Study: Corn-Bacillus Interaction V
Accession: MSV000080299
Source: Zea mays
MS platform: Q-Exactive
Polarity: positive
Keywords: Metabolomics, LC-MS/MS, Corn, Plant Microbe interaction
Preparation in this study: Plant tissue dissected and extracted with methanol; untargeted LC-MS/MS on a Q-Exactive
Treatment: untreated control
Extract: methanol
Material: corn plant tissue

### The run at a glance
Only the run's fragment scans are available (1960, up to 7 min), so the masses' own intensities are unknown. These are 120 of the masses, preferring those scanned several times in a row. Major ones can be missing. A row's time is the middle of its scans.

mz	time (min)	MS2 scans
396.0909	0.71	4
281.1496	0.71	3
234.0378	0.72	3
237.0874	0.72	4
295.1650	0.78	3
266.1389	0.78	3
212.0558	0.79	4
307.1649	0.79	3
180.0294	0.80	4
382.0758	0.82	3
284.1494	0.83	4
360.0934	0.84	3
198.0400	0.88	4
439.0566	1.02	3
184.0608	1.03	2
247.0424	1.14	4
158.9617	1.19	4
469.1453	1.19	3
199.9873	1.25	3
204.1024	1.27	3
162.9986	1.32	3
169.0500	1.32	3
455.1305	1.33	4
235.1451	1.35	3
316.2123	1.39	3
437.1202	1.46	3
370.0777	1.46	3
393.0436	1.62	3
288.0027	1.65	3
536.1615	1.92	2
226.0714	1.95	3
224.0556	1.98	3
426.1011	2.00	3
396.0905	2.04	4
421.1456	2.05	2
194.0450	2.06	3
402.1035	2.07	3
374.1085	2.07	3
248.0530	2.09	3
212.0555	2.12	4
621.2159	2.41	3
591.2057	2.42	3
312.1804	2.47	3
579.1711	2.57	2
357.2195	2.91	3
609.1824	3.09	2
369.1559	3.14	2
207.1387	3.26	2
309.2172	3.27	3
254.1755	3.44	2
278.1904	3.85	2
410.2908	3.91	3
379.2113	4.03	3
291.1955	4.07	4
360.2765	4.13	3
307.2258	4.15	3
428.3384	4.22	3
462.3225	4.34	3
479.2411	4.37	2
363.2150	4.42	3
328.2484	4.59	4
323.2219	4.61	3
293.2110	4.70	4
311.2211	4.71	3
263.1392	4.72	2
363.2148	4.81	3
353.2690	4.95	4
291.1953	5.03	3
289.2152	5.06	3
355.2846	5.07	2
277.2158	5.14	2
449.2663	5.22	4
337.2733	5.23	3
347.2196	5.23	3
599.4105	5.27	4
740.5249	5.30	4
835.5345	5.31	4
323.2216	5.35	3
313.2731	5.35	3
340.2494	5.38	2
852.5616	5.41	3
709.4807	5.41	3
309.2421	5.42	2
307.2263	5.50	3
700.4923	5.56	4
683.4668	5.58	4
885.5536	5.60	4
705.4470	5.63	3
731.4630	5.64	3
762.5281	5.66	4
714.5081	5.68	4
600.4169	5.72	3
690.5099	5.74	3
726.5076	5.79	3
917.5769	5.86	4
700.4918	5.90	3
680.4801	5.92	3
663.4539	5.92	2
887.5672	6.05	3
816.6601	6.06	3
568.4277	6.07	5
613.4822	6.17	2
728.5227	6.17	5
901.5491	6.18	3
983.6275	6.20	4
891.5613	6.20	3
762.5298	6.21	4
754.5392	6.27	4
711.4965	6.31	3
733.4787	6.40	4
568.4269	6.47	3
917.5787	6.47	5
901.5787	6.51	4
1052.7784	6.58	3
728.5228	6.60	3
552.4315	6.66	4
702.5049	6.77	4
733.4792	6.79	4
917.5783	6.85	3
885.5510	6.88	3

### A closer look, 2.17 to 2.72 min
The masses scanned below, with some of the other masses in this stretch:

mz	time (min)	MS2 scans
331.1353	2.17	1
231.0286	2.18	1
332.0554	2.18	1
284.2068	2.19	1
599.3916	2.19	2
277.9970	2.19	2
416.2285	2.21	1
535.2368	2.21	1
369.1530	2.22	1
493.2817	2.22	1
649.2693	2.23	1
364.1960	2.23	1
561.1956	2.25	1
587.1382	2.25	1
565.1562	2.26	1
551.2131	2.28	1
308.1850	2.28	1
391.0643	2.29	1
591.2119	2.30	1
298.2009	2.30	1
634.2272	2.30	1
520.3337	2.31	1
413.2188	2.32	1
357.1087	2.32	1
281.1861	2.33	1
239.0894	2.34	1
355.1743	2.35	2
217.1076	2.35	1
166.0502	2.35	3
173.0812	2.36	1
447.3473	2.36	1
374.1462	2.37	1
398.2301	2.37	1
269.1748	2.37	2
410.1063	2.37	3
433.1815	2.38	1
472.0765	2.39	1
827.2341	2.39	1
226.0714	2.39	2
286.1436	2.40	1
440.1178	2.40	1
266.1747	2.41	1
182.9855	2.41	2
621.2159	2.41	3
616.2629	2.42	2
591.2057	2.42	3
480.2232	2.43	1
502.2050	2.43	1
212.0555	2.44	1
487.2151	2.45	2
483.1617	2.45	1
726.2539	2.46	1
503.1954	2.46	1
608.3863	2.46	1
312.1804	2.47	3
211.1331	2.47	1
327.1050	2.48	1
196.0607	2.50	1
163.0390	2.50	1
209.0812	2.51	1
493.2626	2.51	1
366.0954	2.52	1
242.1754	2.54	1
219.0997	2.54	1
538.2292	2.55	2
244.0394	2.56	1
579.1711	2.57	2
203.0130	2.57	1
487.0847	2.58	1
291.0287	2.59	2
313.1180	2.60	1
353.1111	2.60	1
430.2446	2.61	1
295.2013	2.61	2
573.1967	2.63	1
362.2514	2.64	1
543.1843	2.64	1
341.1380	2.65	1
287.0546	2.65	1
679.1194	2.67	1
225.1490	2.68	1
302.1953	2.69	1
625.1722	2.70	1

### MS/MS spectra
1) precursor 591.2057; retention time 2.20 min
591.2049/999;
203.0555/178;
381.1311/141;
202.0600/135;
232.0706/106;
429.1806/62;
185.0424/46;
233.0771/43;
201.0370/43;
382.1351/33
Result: Likely formula C27H36O13 ([M+Na]+, ion C27H36NaO13+). Confidence 0.85.
Peak formulas, by exact mass:
185.0424 C6H10NaO5+
201.0370 C6H10NaO6+
202.0600 C10H11NaO3+•
203.0555 C8H11O6+
232.0706 C11H13NaO4+•
381.1311 C20H22NaO6+
591.2049 precursor
Chance of each structure for C27H36O13 [M+Na]+:
0.49 COc1cc(C=CCO)ccc1OC(CO)C(OC1OC(CO)C(O)C(O)C1O)c1cc(OC)c(O)c(OC)c1
0.07 Guaiacylglycerol beta-sinapyl ether 7-O-glucoside, COc1cc(C(OC2OC(CO)C(O)C(O)C2O)C(CO)Oc2c(OC)cc(C=CCO)cc2OC)ccc1O
0.05 Citrusin B, COc1cc(C(O)C(CO)Oc2c(OC)cc(C=CCO)cc2OC)ccc1OC1OC(CO)C(O)C(O)C1O
0.39 none of these

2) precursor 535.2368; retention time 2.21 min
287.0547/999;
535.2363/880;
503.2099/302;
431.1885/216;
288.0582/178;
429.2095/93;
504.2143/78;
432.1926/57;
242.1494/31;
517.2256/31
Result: Likely formula C22H40O13 ([M+Na]+, ion C22H40NaO13+). Another ion of the same compound would help confirm this. Confidence 0.81.
Peak formulas, by exact mass:
287.0547 C15H11O6+
429.2095 C19H34NaO9+
431.1885 C18H32NaO10+
503.2099 C21H36NaO12+
535.2363 precursor

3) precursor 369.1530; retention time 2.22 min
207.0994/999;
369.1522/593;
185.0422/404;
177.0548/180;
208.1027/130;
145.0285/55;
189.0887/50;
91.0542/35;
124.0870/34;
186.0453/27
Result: Likely formula C16H26O8 ([M+Na]+, ion C16H26NaO8+). Confidence 0.97.
Peak formulas, by exact mass:
145.0285 C9H5O2+
177.0548 C10H9O3+
185.0422 C6H10NaO5+
189.0887 C10H14NaO2+
207.0994 C10H16NaO3+
369.1522 precursor

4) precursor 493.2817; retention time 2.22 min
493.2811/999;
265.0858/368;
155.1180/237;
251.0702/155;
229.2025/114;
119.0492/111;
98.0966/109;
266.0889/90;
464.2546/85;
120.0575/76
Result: [M+H]+ of C28H36N4O4; a weak lead is O=C1C2c3cc(ccc3OC2c2ccc(O)cc2)C2CC(O)=NCCCN1CCCCNCCCN2 or something close to it. Confidence 0.52. Class: 2-arylbenzofuran flavonoids.
Peak formulas, by exact mass:
98.0966 C6H12N+
119.0492 C8H7O+
120.0575 C8H8O+•
155.1180 C8H15N2O+
229.2025 C11H25N4O+
251.0702 C16H11O3+
265.0858 C17H13O3+
464.2546 C27H34N3O4+
493.2811 precursor
Chance of each structure for C28H36N4O4 [M+H]+:
0.35 O=C1C2c3cc(ccc3OC2c2ccc(O)cc2)C2CC(O)=NCCCN1CCCCNCCCN2
0.12 O=C1CC2NCCCNCCCCN(CCCN1)C(=O)C=Cc1ccc(O)c(c1)Oc1ccc2cc1
0.11 O=C1CC2NCCCNCCCCN(CCCN1)C(=O)C1c3c(cccc32)OC1c1ccc(O)cc1
0.06 O=C1CC2NCCCCNCCCN(CCCN1)C(=O)C1c3cc2ccc3OC1c1ccc(O)cc1
0.36 none of these

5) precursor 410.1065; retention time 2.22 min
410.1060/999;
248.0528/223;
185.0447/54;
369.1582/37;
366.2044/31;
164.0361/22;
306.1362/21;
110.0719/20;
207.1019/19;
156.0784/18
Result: Likely formula C16H21NO10 ([M+Na]+, ion C16H21NNaO10+). Confidence 0.79.
Peak formulas, by exact mass:
156.0784 C9H11NNa+
185.0447 C8H9O5+
207.1019 C12H15O3+
248.0528 C10H11NNaO5+
410.1060 precursor

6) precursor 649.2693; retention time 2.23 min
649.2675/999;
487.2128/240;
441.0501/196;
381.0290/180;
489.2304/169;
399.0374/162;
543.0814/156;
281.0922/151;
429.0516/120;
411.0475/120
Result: Ion formula probably C27H46NaO16+. Another ion of the same compound would help confirm this. Confidence 0.77.
Peak formulas, by exact mass:
399.0374 C10H16NaO15+
429.0516 C13H17O16+
487.2128 C21H36NaO11+
489.2304 C21H38NaO11+
649.2675 precursor

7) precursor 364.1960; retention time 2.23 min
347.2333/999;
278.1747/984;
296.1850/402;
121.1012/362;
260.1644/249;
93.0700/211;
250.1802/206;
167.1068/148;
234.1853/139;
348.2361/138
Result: Ion formula probably C16H30NO8+. This scan alone may not settle the call.

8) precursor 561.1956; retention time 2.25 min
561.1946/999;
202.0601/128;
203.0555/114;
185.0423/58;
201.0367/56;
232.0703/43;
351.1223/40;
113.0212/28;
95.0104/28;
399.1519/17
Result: [M+Na]+ of C26H34O12; a weak lead is COc1cc(C(OC2OC(CO)C(O)C(O)C2O)C(CO)Oc2ccc(C=CCO)cc2OC)ccc1O or something close to it. Confidence 0.53. Class: Organooxygen compounds.
Peak formulas, by exact mass:
95.0104 C3H4NaO2+
113.0212 C3H6NaO3+
185.0423 C6H10NaO5+
201.0367 C6H10NaO6+
202.0601 C10H11NaO3+•
203.0555 C8H11O6+
232.0703 C11H13NaO4+•
351.1223 C19H20NaO5+
399.1519 C15H27O12+
561.1946 precursor
Chance of each structure for C26H34O12 [M+Na]+:
0.23 COc1cc(C(OC2OC(CO)C(O)C(O)C2O)C(CO)Oc2ccc(C=CCO)cc2OC)ccc1O
0.10 COc1ccc(C(OC2OC(CO)C(O)C(O)C2O)C(CO)Oc2ccc(C=CCO)cc2OC)cc1O
0.06 Citrusin A, COc1cc(C=CCO)ccc1OC(CO)C(O)c1ccc(OC2OC(CO)C(O)C(O)C2O)c(OC)c1
0.05 COc1cc(C(O)C(COC2OC(CO)C(O)C(O)C2O)Oc2ccc(C=CCO)cc2OC)ccc1O
0.56 none of these

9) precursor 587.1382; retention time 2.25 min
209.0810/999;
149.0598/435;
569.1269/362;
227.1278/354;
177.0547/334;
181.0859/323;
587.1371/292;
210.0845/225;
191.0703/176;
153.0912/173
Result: Likely formula C26H28O14 ([M+Na]+, ion C26H28NaO14+). Confidence 0.75.
Peak formulas, by exact mass:
149.0598 C9H9O2+
153.0912 C9H13O2+
177.0547 C10H9O3+
181.0859 C10H13O3+
191.0703 C11H11O3+
209.0810 C11H13O4+
227.1278 C12H19O4+
569.1269 C26H26NaO13+
587.1371 precursor

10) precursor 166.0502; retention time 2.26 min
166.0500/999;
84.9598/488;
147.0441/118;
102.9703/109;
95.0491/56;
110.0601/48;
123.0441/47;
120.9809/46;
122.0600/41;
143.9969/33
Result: Ion formula C8H8NO3+; adduct and structure open. May be an in-source fragment.

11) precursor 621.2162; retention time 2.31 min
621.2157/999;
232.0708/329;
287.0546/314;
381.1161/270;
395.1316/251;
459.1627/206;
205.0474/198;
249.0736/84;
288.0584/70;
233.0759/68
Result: [M+Na]+ of C28H38O14; a weak lead is COc1cc(C=CCO)cc(OC)c1OC(CO)C(O)c1cc(OC)c(OC2OC(CO)C(O)C(O)C2O)c(OC)c1 or something close to it. Confidence 0.51.
Peak formulas, by exact mass:
205.0474 C9H10NaO4+
232.0708 C11H13NaO4+•
249.0736 C11H14NaO5+
287.0546 C15H11O6+
381.1161 C16H22NaO9+
395.1316 C17H24NaO9+
459.1627 C22H28NaO9+
621.2157 precursor
Chance of each structure for C28H38O14 [M+Na]+:
0.07 COc1cc(C=CCO)cc(OC)c1OC(CO)C(O)c1cc(OC)c(OC2OC(CO)C(O)C(O)C2O)c(OC)c1
0.05 COc1cc(C(O)C(COC2OC(CO)C(O)C(O)C2O)Oc2c(OC)cc(CC=CO)cc2OC)cc(OC)c1O
0.88 none of these

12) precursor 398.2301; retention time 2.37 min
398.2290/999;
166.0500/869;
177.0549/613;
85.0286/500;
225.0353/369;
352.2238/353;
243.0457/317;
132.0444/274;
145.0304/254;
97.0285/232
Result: Ranked ion formulas (unconfirmed): C19H32N3O6+, score 0.33. Mass differences fit CH2O2 to 352.2238. Fragments with one fitting formula: 97.0285 C5H5O2+, 85.0286 C4H5O2+.

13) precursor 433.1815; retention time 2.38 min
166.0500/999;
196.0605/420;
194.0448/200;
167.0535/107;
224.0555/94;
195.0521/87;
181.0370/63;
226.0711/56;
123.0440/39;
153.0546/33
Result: Likely formula C18H25NO10 ([M+NH4]+, ion C18H29N2O10+). Confidence 0.81.
Peak formulas, by exact mass:
166.0500 C8H8NO3+
194.0448 C9H8NO4+
196.0605 C9H10NO4+
224.0555 C10H10NO5+
226.0711 C10H12NO5+

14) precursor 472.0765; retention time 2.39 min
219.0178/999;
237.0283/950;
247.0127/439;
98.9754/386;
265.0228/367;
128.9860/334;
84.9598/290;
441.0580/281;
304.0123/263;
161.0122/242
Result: Likely metal adduct ion. Confidence 0.78.

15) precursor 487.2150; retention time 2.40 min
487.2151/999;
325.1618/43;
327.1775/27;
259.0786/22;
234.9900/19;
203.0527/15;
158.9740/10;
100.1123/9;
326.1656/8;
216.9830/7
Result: Mass differences fit C6H10O5 to 325.1618. Fragments with one fitting formula: 100.1123 C6H14N+.

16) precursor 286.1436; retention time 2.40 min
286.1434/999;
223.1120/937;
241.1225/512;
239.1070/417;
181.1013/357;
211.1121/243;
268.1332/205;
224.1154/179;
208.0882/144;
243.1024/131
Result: Likely formula C17H19NO3 ([M+H]+, ion C17H20NO3+). Confidence 0.77.
Peak formulas, by exact mass:
181.1013 C14H13+
208.0882 C15H12O+•
211.1121 C15H15O+
223.1120 C16H15O+
239.1070 C16H15O2+
241.1225 C16H17O2+
243.1024 C15H15O3+
268.1332 C17H18NO2+
286.1434 precursor

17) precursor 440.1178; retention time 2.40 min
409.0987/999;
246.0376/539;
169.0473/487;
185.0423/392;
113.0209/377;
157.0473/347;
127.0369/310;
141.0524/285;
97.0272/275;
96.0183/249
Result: Likely formula C17H23NO11 ([M+Na]+, ion C17H23NNaO11+). Confidence 0.77.
Peak formulas, by exact mass:
113.0209 C3H6NaO3+
127.0369 C4H8NaO3+
141.0524 C5H10NaO3+
157.0473 C5H10NaO4+
169.0473 C6H10NaO4+
185.0423 C6H10NaO5+
246.0376 C10H9NNaO5+
409.0987 C16H20NNaO10+•
Chance of each structure for C17H23NO11 [M+Na]+:
0.44 HDM2BOA-glucoside, COc1ccc2c(c1OC)OC(OC1OC(CO)C(O)C(O)C1O)C(=O)N2OC
0.56 none of these

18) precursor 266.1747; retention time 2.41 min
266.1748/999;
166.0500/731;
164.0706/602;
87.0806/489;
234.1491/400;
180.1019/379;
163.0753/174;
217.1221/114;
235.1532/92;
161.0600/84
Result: Likely formula C15H23NO3 ([M+H]+, ion C15H24NO3+). Confidence 0.77.
Peak formulas, by exact mass:
87.0806 C5H11O+
163.0753 C10H11O2+
164.0706 C9H10NO2+
166.0500 C8H8NO3+
180.1019 C10H14NO2+
217.1221 C14H17O2+
234.1491 C14H20NO2+
266.1748 precursor

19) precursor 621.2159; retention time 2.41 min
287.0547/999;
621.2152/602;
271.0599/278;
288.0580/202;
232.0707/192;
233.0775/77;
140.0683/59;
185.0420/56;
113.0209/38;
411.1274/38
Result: Likely formula C28H38O14 ([M+Na]+, ion C28H38NaO14+). Confidence 0.98.
Peak formulas, by exact mass:
185.0420 C6H10NaO5+
232.0707 C11H13NaO4+•
233.0775 C11H14NaO4+
271.0599 C15H11O5+
287.0547 C15H11O6+
621.2152 precursor
Chance of each structure for C28H38O14 [M+Na]+:
0.10 COc1cc(C(O)C(COC2OC(CO)C(O)C(O)C2O)Oc2c(OC)cc(CC=CO)cc2OC)cc(OC)c1O
0.09 COc1cc(C(OC2OC(CO)C(O)C(O)C2O)C(CO)Oc2c(OC)cc(C=CCO)cc2OC)cc(OC)c1O
0.04 COc1cc(C=CCO)cc(OC)c1OC(CO)C(O)c1cc(OC)c(OC2OC(CO)C(O)C(O)C2O)c(OC)c1
0.77 none of these

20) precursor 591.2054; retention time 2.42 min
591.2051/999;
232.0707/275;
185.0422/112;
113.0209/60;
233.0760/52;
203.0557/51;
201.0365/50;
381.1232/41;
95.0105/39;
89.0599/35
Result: Likely formula C27H36O13 ([M+Na]+, ion C27H36NaO13+). Confidence 0.99.
Peak formulas, by exact mass:
89.0599 C4H9O2+
95.0105 C3H4NaO2+
113.0209 C3H6NaO3+
185.0422 C6H10NaO5+
201.0365 C6H10NaO6+
203.0557 C8H11O6+
232.0707 C11H13NaO4+•
591.2051 precursor
Chance of each structure for C27H36O13 [M+Na]+:
0.06 Citrusin B, COc1cc(C(O)C(CO)Oc2c(OC)cc(C=CCO)cc2OC)ccc1OC1OC(CO)C(O)C(O)C1O
0.05 COc1cc(C(O)C(COC2OC(CO)C(O)C(O)C2O)Oc2c(OC)cc(C=CCO)cc2OC)ccc1O
0.05 Guaiacylglycerol beta-sinapyl ether 7-O-glucoside, COc1cc(C(OC2OC(CO)C(O)C(O)C2O)C(CO)Oc2c(OC)cc(C=CCO)cc2OC)ccc1O
0.84 none of these

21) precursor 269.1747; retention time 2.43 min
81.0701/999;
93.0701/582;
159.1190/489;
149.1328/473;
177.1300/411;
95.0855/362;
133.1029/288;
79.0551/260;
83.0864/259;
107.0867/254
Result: Fragments with one fitting formula: 149.1328 C11H17+, 95.0855 C7H11+, 93.0701 C7H9+, 83.0864 C6H11+, 81.0701 C6H9+, 79.0551 C6H7+.

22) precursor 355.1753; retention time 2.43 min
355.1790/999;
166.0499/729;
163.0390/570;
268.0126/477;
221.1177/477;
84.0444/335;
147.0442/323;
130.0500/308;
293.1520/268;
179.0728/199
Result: Fragments with one fitting formula: 130.0500 C5H8NO3+, 84.0444 C4H6NO+. Possible markers: 84.0444 (glutamate or glutamine fragment).

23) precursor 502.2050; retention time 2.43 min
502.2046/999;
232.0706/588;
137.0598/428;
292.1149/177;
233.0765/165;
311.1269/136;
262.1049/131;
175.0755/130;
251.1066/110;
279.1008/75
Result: Ion formula C24H33NNaO9+; adduct and structure open. Another ion of the same compound would help confirm this. Confidence 0.96.
Peak formulas, by exact mass:
137.0598 C8H9O2+
175.0755 C11H11O2+
232.0706 C11H13NaO4+•
251.1066 C17H15O2+
262.1049 C12H17NNaO4+
279.1008 C16H16NaO3+
292.1149 C13H19NNaO5+
502.2046 precursor

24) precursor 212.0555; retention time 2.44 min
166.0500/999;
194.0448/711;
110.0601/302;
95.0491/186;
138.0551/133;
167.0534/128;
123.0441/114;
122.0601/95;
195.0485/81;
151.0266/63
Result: [M+H]+ of C9H9NO5, probably DIMBOA, COc1ccc2c(c1)OC(O)C(=O)N2O. Confidence 0.79. Class: Benzoxazines.
Peak formulas, by exact mass:
95.0491 C6H7O+
110.0601 C6H8NO+
122.0601 C7H8NO+
123.0441 C7H7O2+
138.0551 C7H8NO2+
166.0500 C8H8NO3+
194.0448 C9H8NO4+
Chance of each structure for C9H9NO5 [M+H]+:
0.79 DIMBOA, COc1ccc2c(c1)OC(O)C(=O)N2O
0.21 none of these

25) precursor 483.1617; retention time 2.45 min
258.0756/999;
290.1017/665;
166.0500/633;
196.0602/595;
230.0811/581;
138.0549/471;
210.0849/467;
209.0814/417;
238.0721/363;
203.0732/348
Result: No confident match or formula.

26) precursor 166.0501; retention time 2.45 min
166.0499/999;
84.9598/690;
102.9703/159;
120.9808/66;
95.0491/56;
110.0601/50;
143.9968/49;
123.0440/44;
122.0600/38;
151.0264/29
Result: Ion formula C8H8NO3+; adduct and structure open. May be an in-source fragment.

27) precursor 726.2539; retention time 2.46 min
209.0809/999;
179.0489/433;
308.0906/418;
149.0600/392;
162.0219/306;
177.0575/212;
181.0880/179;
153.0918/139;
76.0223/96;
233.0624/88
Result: Ion formula probably C32H44N3O14S+. Confidence 0.84. Class: Carboxylic acids and derivatives.
Peak formulas, by exact mass:
76.0223 C2H6NS+
149.0600 C9H9O2+
153.0918 C9H13O2+
162.0219 C5H8NO3S+
209.0809 C11H13O4+
Chance of each structure for C32H43N3O14S [M+H]+:
0.12 COc1cc(C(SCC(NC(=O)CCC(N)C(=O)O)C(=O)NCC(=O)O)C(CO)Oc2c(OC)cc(C=CCO)cc2OC)cc(OC)c1O (in silico)
0.88 none of these

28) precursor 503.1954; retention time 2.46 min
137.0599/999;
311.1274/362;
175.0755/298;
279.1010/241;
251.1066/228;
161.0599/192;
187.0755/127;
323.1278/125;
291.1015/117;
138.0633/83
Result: Ranked ion formulas (unconfirmed): C25H32N2O7P+, score 0.14.

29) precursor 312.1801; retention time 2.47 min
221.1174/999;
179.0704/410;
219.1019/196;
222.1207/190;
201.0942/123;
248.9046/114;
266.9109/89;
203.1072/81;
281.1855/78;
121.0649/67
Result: Ranked ion formulas (unconfirmed): C16H26NO5+, score 0.21. Mass differences fit C3H9NO2 to 221.1174. Fragments with one fitting formula: 121.0649 C8H9O+.

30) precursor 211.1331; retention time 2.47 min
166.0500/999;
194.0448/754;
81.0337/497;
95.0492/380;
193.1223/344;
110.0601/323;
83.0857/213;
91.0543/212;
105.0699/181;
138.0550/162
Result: Ion formula C12H19O3+; adduct and structure open. Confidence 0.99.
Peak formulas, by exact mass:
81.0337 C5H5O+
83.0857 C6H11+
91.0543 C7H7+
95.0492 C6H7O+
105.0699 C8H9+
193.1223 C12H17O2+

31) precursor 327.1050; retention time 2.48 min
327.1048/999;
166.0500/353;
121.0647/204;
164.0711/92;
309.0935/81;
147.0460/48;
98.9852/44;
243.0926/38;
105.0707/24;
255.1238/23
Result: Mass differences fit H2O to 309.0935. Fragments with one fitting formula: 105.0707 C8H9+.

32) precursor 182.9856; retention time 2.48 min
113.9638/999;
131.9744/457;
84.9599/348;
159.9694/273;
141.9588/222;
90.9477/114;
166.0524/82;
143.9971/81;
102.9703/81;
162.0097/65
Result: Likely inorganic or metal-containing ion. Confidence 0.80.

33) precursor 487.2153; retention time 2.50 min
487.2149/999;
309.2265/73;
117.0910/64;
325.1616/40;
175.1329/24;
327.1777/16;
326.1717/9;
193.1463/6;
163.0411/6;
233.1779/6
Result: Ion formula probably C21H36NaO11+. Confidence 0.75.
Peak formulas, by exact mass:
117.0910 C6H13O2+
175.1329 C9H19O3+
309.2265 C15H33O6+
325.1616 C15H26NaO6+
327.1777 C15H28NaO6+
487.2149 precursor

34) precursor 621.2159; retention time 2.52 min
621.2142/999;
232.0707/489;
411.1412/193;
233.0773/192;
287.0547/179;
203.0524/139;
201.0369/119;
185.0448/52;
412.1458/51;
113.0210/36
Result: Likely formula C28H38O14 ([M+Na]+, ion C28H38NaO14+). This scan alone may not settle the call. Confidence 0.92.
Peak formulas, by exact mass:
113.0210 C3H6NaO3+
185.0448 C8H9O5+
201.0369 C6H10NaO6+
203.0524 C6H12NaO6+
232.0707 C11H13NaO4+•
287.0547 C15H11O6+
411.1412 C21H24NaO7+
621.2142 precursor
Chance of each structure for C28H38O14 [M+Na]+:
0.07 COc1cc(C(OC2OC(CO)C(O)C(O)C2O)C(CO)Oc2c(OC)cc(C=CCO)cc2OC)cc(OC)c1O
0.07 COc1cc(C(O)C(COC2OC(CO)C(O)C(O)C2O)Oc2c(OC)cc(CC=CO)cc2OC)cc(OC)c1O
0.86 none of these

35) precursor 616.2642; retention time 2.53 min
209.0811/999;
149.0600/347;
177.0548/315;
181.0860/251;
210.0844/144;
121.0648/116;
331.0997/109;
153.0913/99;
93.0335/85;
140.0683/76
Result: This mass peaks at the same time as that of scan 11, and the two masses fit one molecule, C28H38O14, as [M+Na]+ there and [M+NH4]+ here. From this scan alone: [M+NH4]+ of C28H38O14; a weak lead is COc1cc(C(O)C(COC2OC(CO)C(O)C(O)C2O)Oc2c(OC)cc(C=CCO)cc2OC)cc(OC)c1O or something close to it. Confidence 0.52.
Peak formulas, by exact mass:
93.0335 C6H5O+
121.0648 C8H9O+
149.0600 C9H9O2+
153.0913 C9H13O2+
177.0548 C10H9O3+
181.0860 C10H13O3+
209.0811 C11H13O4+
331.0997 C24H13NO+•
Chance of each structure for C28H38O14 [M+NH4]+:
0.07 COc1cc(C(O)C(COC2OC(CO)C(O)C(O)C2O)Oc2c(OC)cc(C=CCO)cc2OC)cc(OC)c1O
0.04 COc1cc(C=CCO)cc(OC)c1OC(CO)C(O)c1cc(OC)c(OC2OC(CO)C(O)C(O)C2O)c(OC)c1
0.03 COc1cc(C(O)C(COC2C(O)OC(CO)C(O)C2O)Oc2c(OC)cc(C=CCO)cc2OC)cc(OC)c1O
0.86 none of these

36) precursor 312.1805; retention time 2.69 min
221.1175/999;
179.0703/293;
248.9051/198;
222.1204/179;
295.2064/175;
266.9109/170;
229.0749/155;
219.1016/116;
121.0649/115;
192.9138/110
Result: Mass differences fit C3H9NO2 to 221.1175. Fragments with one fitting formula: 121.0649 C8H9O+.

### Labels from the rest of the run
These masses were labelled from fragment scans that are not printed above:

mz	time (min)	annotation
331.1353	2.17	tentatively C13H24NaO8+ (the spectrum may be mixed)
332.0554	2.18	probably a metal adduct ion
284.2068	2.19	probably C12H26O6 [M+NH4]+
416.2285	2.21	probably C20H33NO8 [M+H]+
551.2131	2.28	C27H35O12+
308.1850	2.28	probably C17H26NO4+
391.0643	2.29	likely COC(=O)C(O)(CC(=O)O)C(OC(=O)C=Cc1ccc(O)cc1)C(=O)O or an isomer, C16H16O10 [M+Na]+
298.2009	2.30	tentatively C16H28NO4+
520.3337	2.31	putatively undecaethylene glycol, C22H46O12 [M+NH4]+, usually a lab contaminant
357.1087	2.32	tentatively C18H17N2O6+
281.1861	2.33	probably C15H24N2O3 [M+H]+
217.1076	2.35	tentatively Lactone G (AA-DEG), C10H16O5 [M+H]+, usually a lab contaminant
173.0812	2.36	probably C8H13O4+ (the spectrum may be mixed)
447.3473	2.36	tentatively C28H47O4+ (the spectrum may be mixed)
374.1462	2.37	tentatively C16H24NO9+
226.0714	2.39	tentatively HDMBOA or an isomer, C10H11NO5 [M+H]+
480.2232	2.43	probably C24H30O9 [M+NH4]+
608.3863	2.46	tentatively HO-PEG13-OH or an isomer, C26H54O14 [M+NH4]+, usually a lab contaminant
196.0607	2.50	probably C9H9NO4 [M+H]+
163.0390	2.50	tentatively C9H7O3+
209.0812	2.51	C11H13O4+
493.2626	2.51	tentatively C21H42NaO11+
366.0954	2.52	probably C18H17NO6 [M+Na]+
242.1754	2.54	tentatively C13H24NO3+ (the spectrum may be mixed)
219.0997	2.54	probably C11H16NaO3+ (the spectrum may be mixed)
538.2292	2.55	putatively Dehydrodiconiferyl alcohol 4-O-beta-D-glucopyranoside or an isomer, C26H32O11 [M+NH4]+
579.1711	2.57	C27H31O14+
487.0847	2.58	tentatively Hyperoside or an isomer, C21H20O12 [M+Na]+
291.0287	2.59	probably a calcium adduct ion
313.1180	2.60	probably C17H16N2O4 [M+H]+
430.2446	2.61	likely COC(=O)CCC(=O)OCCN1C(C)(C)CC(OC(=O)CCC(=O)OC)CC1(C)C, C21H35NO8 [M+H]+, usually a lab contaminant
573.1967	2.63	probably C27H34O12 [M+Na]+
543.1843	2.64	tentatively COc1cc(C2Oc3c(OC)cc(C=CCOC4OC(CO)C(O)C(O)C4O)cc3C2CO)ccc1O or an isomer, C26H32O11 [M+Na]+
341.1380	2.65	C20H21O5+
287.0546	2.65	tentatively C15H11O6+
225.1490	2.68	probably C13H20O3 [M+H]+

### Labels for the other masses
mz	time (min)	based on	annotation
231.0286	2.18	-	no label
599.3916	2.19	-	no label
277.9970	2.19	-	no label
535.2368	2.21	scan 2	probably C22H40O13 [M+Na]+
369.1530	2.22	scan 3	probably C16H26O8 [M+Na]+
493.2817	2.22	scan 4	tentatively O=C1C2c3cc(ccc3OC2c2ccc(O)cc2)C2CC(O)=NCCCN1CCCCNCCCN2 or an isomer, C28H36N4O4 [M+H]+
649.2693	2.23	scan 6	tentatively C27H46NaO16+
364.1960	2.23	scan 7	tentatively C16H30NO8+
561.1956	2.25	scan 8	tentatively COc1cc(C(OC2OC(CO)C(O)C(O)C2O)C(CO)Oc2ccc(C=CCO)cc2OC)ccc1O or an isomer, C26H34O12 [M+Na]+
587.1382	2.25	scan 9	probably C26H28O14 [M+Na]+
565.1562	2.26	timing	probably [M+H]+ of the molecule that gives 587.1382 (C26H28O14)
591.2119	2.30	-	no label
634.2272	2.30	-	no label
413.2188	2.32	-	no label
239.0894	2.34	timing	probably [M+Na]+ of the molecule that gives 217.1076 (tentatively Lactone G (AA-DEG)), usually a lab contaminant
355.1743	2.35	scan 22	no label
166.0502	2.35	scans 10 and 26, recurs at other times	probably C8H8NO3+ (perhaps background, or a peak's tail)
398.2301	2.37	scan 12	no label
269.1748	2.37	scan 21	no label
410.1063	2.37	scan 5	probably C16H21NO10 [M+Na]+
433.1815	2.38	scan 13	probably C18H25NO10 [M+NH4]+
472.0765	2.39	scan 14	probably a metal adduct ion
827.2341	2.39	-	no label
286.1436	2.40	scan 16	probably C17H19NO3 [M+H]+
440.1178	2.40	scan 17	probably C17H23NO11 [M+Na]+
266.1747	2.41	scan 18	probably C15H23NO3 [M+H]+
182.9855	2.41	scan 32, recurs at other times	probably an inorganic or metal-containing ion (perhaps background, or a peak's tail)
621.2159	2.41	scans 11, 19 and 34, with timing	tentatively COc1cc(C=CCO)cc(OC)c1OC(CO)C(O)c1cc(OC)c(OC2OC(CO)C(O)C(O)C2O)c(OC)c1 or an isomer, C28H38O14 [M+Na]+, though it may just be [M+Na]+ of the molecule that gives 616.2629 (C28H38O14)
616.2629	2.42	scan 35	tentatively COc1cc(C(O)C(COC2OC(CO)C(O)C(O)C2O)Oc2c(OC)cc(C=CCO)cc2OC)cc(OC)c1O or an isomer, C28H38O14 [M+NH4]+
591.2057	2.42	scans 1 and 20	probably C27H36O13 [M+Na]+
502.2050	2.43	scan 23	probably C24H33NNaO9+
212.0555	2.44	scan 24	likely DIMBOA, C9H9NO5 [M+H]+
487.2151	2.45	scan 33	tentatively C21H36NaO11+
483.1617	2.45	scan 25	no label
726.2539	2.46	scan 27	tentatively C32H44N3O14S+
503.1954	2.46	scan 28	no label
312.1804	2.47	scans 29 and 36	no label
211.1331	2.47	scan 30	C12H19O3+
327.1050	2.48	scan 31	no label
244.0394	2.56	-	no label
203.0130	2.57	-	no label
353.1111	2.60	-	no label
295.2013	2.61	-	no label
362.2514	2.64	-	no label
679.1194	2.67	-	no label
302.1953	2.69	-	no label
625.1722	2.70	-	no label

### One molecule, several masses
- At 2.25 min, 2 masses probably come from one molecule, C26H28O14: 587.1382 [M+Na]+ and 565.1562 [M+H]+.
- At 2.35 min, 2 masses probably come from one molecule, tentatively Lactone G (AA-DEG) (C10H16O5), usually a lab contaminant: 217.1076 [M+H]+ and 239.0894 [M+Na]+.